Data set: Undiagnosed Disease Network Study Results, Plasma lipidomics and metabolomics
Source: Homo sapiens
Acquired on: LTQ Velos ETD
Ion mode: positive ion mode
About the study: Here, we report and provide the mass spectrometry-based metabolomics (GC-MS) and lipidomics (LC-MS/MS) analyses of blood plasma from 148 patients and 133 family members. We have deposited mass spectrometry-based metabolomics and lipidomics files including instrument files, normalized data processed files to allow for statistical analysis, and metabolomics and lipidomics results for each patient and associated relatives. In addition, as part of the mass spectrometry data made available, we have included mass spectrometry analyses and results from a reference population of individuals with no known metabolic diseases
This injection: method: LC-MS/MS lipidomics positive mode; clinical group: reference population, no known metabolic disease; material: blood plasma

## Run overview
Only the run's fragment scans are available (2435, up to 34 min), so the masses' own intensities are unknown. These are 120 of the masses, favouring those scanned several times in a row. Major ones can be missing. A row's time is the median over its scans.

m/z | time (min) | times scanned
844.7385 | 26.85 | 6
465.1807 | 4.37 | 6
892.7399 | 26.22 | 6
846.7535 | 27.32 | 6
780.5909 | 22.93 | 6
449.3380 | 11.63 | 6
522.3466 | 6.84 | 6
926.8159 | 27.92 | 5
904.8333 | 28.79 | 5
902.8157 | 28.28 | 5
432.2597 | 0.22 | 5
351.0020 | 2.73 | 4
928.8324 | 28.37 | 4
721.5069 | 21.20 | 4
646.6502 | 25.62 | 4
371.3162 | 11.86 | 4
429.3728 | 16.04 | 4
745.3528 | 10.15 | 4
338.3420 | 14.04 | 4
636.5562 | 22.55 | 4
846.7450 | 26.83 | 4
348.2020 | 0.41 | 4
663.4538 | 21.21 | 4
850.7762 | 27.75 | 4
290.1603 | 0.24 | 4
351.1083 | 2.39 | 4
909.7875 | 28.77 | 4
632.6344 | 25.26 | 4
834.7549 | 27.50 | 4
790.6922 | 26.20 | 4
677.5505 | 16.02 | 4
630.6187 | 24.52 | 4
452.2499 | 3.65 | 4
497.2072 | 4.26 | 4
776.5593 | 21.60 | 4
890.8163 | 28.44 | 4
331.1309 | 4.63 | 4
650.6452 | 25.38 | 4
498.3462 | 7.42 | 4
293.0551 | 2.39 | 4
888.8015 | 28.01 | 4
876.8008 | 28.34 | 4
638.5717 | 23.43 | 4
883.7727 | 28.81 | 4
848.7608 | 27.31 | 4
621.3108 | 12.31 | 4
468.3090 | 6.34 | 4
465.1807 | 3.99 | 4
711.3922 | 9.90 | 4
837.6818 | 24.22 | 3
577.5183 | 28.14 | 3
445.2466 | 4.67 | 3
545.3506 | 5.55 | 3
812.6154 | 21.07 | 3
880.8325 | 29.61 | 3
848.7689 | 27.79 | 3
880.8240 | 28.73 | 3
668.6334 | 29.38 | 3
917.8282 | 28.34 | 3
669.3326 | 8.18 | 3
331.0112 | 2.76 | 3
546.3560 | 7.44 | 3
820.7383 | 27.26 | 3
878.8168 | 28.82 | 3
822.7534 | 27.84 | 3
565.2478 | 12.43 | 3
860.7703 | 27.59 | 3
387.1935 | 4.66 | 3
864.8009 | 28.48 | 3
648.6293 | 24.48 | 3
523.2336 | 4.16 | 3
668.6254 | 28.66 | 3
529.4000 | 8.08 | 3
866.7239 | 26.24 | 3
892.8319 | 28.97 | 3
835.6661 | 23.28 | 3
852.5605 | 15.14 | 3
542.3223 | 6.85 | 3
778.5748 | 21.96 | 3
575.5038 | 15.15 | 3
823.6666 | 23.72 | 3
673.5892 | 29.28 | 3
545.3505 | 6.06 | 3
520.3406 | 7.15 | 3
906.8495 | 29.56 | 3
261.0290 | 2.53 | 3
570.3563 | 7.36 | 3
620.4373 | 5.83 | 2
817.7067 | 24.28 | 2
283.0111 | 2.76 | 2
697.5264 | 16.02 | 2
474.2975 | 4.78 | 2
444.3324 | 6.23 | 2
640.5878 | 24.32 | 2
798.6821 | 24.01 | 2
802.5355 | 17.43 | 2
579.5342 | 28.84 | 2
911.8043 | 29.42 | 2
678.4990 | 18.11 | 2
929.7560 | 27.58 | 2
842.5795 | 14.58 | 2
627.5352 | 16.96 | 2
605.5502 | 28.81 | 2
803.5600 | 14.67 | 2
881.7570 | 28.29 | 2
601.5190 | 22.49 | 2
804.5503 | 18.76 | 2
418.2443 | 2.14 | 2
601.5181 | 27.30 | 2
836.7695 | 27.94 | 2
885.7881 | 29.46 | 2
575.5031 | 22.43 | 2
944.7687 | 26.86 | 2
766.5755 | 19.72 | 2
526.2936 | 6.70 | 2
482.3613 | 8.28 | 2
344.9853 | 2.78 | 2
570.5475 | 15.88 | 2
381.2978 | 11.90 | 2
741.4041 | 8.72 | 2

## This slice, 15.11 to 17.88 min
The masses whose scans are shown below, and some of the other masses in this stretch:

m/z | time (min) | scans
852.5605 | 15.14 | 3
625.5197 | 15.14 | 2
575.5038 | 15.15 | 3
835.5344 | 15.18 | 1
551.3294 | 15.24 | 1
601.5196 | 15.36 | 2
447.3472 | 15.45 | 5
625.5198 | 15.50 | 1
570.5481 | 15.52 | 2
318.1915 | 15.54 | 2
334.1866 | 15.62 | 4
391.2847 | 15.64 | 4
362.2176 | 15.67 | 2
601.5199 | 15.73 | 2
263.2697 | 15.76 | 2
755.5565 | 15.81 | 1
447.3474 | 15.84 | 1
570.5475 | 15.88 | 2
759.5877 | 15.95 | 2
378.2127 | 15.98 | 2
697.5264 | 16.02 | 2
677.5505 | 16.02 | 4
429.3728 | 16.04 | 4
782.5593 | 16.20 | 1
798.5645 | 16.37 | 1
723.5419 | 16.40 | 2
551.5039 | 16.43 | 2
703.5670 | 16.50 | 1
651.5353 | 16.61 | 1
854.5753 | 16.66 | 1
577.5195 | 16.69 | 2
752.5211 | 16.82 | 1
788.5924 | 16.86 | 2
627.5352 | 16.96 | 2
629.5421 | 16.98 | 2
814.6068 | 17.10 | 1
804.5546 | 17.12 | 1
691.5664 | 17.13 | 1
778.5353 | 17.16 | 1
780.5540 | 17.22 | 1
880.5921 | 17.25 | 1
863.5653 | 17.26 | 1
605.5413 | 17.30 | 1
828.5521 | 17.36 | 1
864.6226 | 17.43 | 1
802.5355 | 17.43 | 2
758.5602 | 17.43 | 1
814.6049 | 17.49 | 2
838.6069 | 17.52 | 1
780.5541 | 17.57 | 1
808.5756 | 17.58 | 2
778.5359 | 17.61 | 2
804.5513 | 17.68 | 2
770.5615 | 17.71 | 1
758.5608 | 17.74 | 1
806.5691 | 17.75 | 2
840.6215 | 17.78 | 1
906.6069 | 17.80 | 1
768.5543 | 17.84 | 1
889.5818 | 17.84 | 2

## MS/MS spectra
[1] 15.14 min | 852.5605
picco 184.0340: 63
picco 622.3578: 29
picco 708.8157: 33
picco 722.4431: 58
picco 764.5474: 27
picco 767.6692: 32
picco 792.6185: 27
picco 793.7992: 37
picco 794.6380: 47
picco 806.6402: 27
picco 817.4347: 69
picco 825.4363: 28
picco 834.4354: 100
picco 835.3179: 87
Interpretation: Tentative composition C43H83NO13P+. Another ion of the same compound would help confirm this.

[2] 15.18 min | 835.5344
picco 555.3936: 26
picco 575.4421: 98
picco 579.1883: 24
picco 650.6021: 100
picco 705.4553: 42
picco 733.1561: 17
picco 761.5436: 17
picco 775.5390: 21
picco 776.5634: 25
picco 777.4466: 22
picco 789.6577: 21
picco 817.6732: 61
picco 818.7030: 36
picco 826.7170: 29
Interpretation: Tentative composition C43H80O13P+. A better scan would help confirm this.

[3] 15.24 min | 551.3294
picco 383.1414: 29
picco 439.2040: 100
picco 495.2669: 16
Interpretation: Precursor loses C4H8 to 495.2669. Fragments: 439.2040 C26H32O4P+, 383.1414 C22H24O4P+. Tentatively bis(2,4-ditert-butylphenyl) phenyl phosphate, CC(C)(C)c1ccc(OP(=O)(Oc2ccccc2)Oc2ccc(C(C)(C)C)cc2C(C)(C)C)c(C(C)(C)C)c1 (C34H47O4P, [M+H]+).
Possible structures for C34H47O4P [M+H]+ (probability): bis(2,4-ditert-butylphenyl) phenyl phosphate, CC(C)(C)c1ccc(OP(=O)(Oc2ccccc2)Oc2ccc(C(C)(C)C)cc2C(C)(C)C)c(C(C)(C)C)c1 55% | something else 45%

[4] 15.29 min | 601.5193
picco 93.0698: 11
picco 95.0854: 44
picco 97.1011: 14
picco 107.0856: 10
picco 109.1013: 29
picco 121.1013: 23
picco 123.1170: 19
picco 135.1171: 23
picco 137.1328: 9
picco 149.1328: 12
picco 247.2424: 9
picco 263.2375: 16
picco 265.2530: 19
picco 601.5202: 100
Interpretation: Assigned ions: 135.1171 C10H15+, 121.1013 C9H13+, 109.1013 C8H13+, 95.0854 C7H11+. Ion C39H69O4+, likely [M+H-H2O]+ of C39H70O5; structure open.

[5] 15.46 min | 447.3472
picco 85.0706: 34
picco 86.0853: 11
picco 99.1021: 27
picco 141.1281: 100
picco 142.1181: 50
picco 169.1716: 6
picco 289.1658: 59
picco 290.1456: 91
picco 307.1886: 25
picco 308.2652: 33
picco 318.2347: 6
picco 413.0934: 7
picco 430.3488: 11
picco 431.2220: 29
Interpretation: Tentative composition C28H47O4+. Some main peaks are unassigned, so the spectrum may be mixed.

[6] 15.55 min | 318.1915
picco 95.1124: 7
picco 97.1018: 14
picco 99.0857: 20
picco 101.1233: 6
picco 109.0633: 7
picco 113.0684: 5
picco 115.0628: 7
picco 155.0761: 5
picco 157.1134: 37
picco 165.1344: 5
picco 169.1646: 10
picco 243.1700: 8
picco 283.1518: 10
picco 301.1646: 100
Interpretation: Precursor loses NH3 to 301.1646. Tentative composition C15H28NO6+. A better scan would help confirm this.

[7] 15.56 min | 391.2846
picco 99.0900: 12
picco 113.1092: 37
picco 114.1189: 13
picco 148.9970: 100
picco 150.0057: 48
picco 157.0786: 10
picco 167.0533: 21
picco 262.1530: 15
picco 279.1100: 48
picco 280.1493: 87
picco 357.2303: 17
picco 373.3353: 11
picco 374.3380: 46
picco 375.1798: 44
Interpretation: Tentative composition C24H39O4+. A better scan would help confirm this. Some main peaks are unassigned, so the spectrum may be mixed.

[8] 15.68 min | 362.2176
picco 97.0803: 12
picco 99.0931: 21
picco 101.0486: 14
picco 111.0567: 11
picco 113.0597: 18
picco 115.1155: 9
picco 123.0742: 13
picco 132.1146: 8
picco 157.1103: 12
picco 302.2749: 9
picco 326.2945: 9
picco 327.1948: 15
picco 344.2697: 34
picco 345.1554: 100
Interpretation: The ion is C17H32NO7+. A better scan would help confirm this.

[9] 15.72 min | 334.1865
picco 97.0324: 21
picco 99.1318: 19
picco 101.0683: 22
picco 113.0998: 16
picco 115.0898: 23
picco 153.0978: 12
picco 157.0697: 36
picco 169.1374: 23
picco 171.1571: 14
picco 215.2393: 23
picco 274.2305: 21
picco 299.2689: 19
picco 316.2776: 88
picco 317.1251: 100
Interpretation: No confident formula. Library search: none.

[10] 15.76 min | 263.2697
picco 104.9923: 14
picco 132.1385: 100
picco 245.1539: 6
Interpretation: Tentative composition C14H35N2O2+.

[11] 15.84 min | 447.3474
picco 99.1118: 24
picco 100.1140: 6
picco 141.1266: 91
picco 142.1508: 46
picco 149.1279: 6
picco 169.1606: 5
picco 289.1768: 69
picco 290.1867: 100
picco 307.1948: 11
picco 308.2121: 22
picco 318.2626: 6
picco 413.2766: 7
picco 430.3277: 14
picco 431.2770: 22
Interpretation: Tentative composition C28H47O4+.

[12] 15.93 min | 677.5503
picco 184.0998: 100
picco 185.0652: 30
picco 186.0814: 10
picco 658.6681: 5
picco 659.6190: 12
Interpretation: Tentative composition C37H76N2O6P+. The selected precursor is its M+2 isotope peak.

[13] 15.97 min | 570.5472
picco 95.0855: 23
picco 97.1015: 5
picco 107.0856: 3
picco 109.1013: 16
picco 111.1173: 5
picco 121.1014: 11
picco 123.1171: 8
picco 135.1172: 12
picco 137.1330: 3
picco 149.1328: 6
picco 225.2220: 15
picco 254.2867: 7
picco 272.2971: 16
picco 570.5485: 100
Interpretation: Fragments with one fitting formula: 135.1172 C10H15+, 123.1171 C9H15+, 121.1014 C9H13+, 109.1013 C8H13+, 95.0855 C7H11+. No confident formula. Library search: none.

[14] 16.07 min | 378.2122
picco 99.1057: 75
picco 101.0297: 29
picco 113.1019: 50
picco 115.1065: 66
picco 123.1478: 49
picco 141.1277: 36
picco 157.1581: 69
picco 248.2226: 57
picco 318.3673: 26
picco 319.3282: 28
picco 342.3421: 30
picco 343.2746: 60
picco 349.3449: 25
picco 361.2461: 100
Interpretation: Tentative composition C17H32NO8+. A better scan would help confirm this.

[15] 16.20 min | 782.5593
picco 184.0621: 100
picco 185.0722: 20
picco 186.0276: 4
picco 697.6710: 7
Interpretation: Tentative composition C44H79NO8P+. The selected precursor is its M+2 isotope peak.

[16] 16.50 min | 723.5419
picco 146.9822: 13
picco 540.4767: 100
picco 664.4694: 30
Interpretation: Precursor loses C3H9N to 664.4694. Assigned product ions: 664.4694 C36H68NNaO6P+, 146.9822 C2H5NaO4P+. A weak lead: SM 34:2;O2, C39H77N2O6P, [M+Na]+.

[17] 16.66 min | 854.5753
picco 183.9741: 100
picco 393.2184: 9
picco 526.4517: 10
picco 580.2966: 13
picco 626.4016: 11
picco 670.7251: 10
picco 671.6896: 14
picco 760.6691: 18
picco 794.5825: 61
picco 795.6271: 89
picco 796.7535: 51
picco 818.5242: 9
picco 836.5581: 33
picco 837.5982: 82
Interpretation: Tentative composition C43H85NO13P+. Another ion of the same compound would help confirm this.

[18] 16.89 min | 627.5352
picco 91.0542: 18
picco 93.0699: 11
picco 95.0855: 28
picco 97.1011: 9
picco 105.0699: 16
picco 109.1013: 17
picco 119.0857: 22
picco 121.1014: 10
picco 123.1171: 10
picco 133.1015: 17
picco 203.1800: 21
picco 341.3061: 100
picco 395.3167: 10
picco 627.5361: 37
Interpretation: Assigned product ions: 341.3061 C21H41O3+, 119.0857 C9H11+, 95.0855 C7H11+. Tentative composition C41H71O4+.

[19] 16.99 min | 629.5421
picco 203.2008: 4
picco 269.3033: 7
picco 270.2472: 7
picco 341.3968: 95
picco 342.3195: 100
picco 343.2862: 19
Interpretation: Tentative composition C41H71O4+. The selected precursor is its M+2 isotope peak.

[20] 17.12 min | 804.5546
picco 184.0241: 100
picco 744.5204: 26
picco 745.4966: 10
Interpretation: A weak lead: PC 38:7, C46H78NO8P, [M+H]+.

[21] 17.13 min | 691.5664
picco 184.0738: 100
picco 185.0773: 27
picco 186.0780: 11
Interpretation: Reads as inorganic or metal-containing ion. A better scan would help confirm this.

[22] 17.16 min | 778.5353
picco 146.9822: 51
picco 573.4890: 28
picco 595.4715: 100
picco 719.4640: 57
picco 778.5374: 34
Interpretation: Precursor loses C3H9N to 719.4640. Peaks explained: 719.4640 C39H69NaO8P+, 573.4890 C37H65O4+, 146.9822 C2H5NaO4P+. Tentative composition C42H78NNaO8P+.

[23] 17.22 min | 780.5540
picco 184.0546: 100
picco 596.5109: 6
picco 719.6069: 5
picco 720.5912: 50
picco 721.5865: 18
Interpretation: Tentative composition C44H79NO8P+. A better scan would help confirm this. Some main peaks are unassigned, so the spectrum may be mixed.

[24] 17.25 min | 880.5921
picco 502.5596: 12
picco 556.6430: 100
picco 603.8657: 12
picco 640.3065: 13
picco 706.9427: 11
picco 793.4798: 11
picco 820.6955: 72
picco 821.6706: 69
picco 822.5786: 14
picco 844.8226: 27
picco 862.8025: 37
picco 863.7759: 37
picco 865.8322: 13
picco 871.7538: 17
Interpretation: Tentative composition C45H87NO13P+. A better scan would help confirm this. Some main peaks are unassigned, so the spectrum may be mixed.

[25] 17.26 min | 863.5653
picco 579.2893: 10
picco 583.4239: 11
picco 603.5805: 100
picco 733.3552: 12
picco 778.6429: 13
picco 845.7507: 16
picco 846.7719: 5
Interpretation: Tentative composition C45H84O13P+. A better scan would help confirm this.

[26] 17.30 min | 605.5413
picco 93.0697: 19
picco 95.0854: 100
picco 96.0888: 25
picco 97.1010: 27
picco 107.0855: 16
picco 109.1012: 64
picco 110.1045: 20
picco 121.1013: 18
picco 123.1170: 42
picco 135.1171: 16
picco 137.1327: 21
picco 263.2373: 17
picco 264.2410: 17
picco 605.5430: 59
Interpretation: Fragments with one fitting formula: 137.1327 C10H17+, 123.1170 C9H15+, 109.1012 C8H13+, 97.1010 C7H13+, 95.0854 C7H11+. Candidate ion formulas, none certain: C41H69N2O+ 0.19. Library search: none.

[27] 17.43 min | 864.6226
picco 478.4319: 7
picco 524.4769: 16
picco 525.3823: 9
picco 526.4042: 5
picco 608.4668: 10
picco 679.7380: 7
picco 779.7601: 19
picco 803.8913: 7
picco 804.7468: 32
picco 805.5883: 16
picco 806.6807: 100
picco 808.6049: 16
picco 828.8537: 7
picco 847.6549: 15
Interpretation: Tentative composition C46H90NO11S+. A better scan would help confirm this. Some main peaks are unassigned, so the spectrum may be mixed.

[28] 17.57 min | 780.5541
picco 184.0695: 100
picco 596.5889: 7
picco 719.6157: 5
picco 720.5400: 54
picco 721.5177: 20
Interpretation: Tentative composition C44H79NO8P+.

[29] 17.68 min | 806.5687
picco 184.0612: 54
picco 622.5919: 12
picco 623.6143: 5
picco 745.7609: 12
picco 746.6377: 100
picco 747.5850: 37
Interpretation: Assigned product ions: 623.6143 C44H79O+, 622.5919 C43H76NO+, 184.0612 C8H10NO4+. Tentative composition C46H81NO8P+. Some main peaks are unassigned, so the spectrum may be mixed.

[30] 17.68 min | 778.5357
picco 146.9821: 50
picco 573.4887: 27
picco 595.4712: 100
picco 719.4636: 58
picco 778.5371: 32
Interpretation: Precursor loses C3H9N to 719.4636. Fragments: 719.4636 C39H69NaO8P+, 573.4887 C37H65O4+, 146.9821 C2H5NaO4P+. Tentative composition C42H78NNaO8P+. Likely class: Glycerophospholipids.

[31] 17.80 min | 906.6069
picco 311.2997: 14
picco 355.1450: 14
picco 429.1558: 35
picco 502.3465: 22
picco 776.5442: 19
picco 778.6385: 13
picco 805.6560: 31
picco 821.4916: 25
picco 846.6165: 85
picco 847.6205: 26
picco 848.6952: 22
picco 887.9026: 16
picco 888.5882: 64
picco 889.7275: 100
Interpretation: Tentative composition C47H89NO13P+. Another ion of the same compound would help confirm this.

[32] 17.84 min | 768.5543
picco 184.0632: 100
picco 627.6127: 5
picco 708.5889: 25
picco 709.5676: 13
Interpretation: Tentative composition C43H79NO8P+. A better scan would help confirm this.

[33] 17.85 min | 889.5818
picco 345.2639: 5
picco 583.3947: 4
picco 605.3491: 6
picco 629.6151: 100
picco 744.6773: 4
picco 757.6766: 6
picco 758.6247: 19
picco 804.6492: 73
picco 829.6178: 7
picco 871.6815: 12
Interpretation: Probably PI 38:3, C47H85O13P, as [M+H]+. A better scan would help confirm this.

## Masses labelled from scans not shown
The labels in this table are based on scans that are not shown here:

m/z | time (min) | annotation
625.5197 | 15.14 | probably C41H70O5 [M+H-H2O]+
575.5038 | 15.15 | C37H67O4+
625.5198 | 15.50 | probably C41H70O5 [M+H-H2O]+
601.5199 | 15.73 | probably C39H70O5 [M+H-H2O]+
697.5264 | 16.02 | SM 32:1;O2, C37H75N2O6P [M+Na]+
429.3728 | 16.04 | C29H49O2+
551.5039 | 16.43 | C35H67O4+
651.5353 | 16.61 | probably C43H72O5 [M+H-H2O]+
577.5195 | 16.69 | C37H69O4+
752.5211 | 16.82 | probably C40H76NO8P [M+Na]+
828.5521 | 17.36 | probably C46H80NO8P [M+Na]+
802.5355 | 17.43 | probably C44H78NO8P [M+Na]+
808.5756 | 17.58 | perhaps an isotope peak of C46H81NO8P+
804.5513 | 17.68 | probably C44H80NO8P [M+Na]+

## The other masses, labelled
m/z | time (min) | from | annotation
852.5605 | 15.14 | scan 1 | tentatively C43H83NO13P+
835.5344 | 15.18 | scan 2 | tentatively C43H80O13P+
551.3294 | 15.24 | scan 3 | tentatively bis(2,4-ditert-butylphenyl) phenyl phosphate, C34H47O4P [M+H]+, usually a lab contaminant
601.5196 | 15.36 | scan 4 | probably C39H70O5 [M+H-H2O]+
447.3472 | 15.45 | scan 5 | tentatively C28H47O4+ (the spectrum may be mixed)
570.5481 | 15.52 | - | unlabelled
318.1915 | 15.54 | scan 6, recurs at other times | tentatively C15H28NO6+ (perhaps background, or a peak's tail)
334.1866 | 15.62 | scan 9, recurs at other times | unlabelled (perhaps background, or a peak's tail)
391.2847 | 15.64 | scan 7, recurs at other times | tentatively C24H39O4+ (the spectrum may be mixed) (perhaps background, or a peak's tail)
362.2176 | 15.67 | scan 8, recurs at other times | probably C17H32NO7+ (perhaps background, or a peak's tail)
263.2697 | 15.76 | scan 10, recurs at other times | tentatively C14H35N2O2+ (perhaps background, or a peak's tail)
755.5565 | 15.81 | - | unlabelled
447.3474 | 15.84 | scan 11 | tentatively C28H47O4+
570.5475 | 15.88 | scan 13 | unlabelled
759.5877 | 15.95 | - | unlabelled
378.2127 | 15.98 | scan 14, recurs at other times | tentatively C17H32NO8+ (perhaps background, or a peak's tail)
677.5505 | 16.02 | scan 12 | perhaps an isotope peak of C37H76N2O6P+
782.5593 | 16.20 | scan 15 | perhaps an isotope peak of C44H79NO8P+
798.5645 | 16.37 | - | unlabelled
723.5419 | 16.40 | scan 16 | tentatively SM 34:2;O2, C39H77N2O6P [M+Na]+
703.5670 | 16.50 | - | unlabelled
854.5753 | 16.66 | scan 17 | tentatively C43H85NO13P+
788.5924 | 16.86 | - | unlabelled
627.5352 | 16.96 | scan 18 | tentatively C41H71O4+
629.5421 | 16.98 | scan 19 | perhaps an isotope peak of C41H71O4+
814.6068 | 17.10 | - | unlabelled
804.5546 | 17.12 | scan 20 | tentatively PC 38:7, C46H78NO8P [M+H]+
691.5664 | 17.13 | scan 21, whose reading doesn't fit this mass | unlabelled
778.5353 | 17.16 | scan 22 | tentatively C42H78NNaO8P+
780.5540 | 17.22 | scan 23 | tentatively C44H79NO8P+ (the spectrum may be mixed)
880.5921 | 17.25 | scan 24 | tentatively C45H87NO13P+ (the spectrum may be mixed)
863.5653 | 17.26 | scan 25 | tentatively C45H84O13P+
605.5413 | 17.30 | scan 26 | unlabelled
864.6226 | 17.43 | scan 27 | tentatively C46H90NO11S+ (the spectrum may be mixed)
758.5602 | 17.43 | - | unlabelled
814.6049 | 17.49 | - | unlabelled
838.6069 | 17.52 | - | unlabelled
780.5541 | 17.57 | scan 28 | tentatively C44H79NO8P+
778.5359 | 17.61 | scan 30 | tentatively C42H78NNaO8P+
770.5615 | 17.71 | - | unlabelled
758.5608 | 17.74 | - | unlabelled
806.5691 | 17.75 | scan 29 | tentatively C46H81NO8P+ (the spectrum may be mixed)
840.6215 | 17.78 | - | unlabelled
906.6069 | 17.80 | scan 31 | tentatively C47H89NO13P+
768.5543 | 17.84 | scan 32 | tentatively C43H79NO8P+
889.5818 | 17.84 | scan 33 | likely PI 38:3, C47H85O13P [M+H]+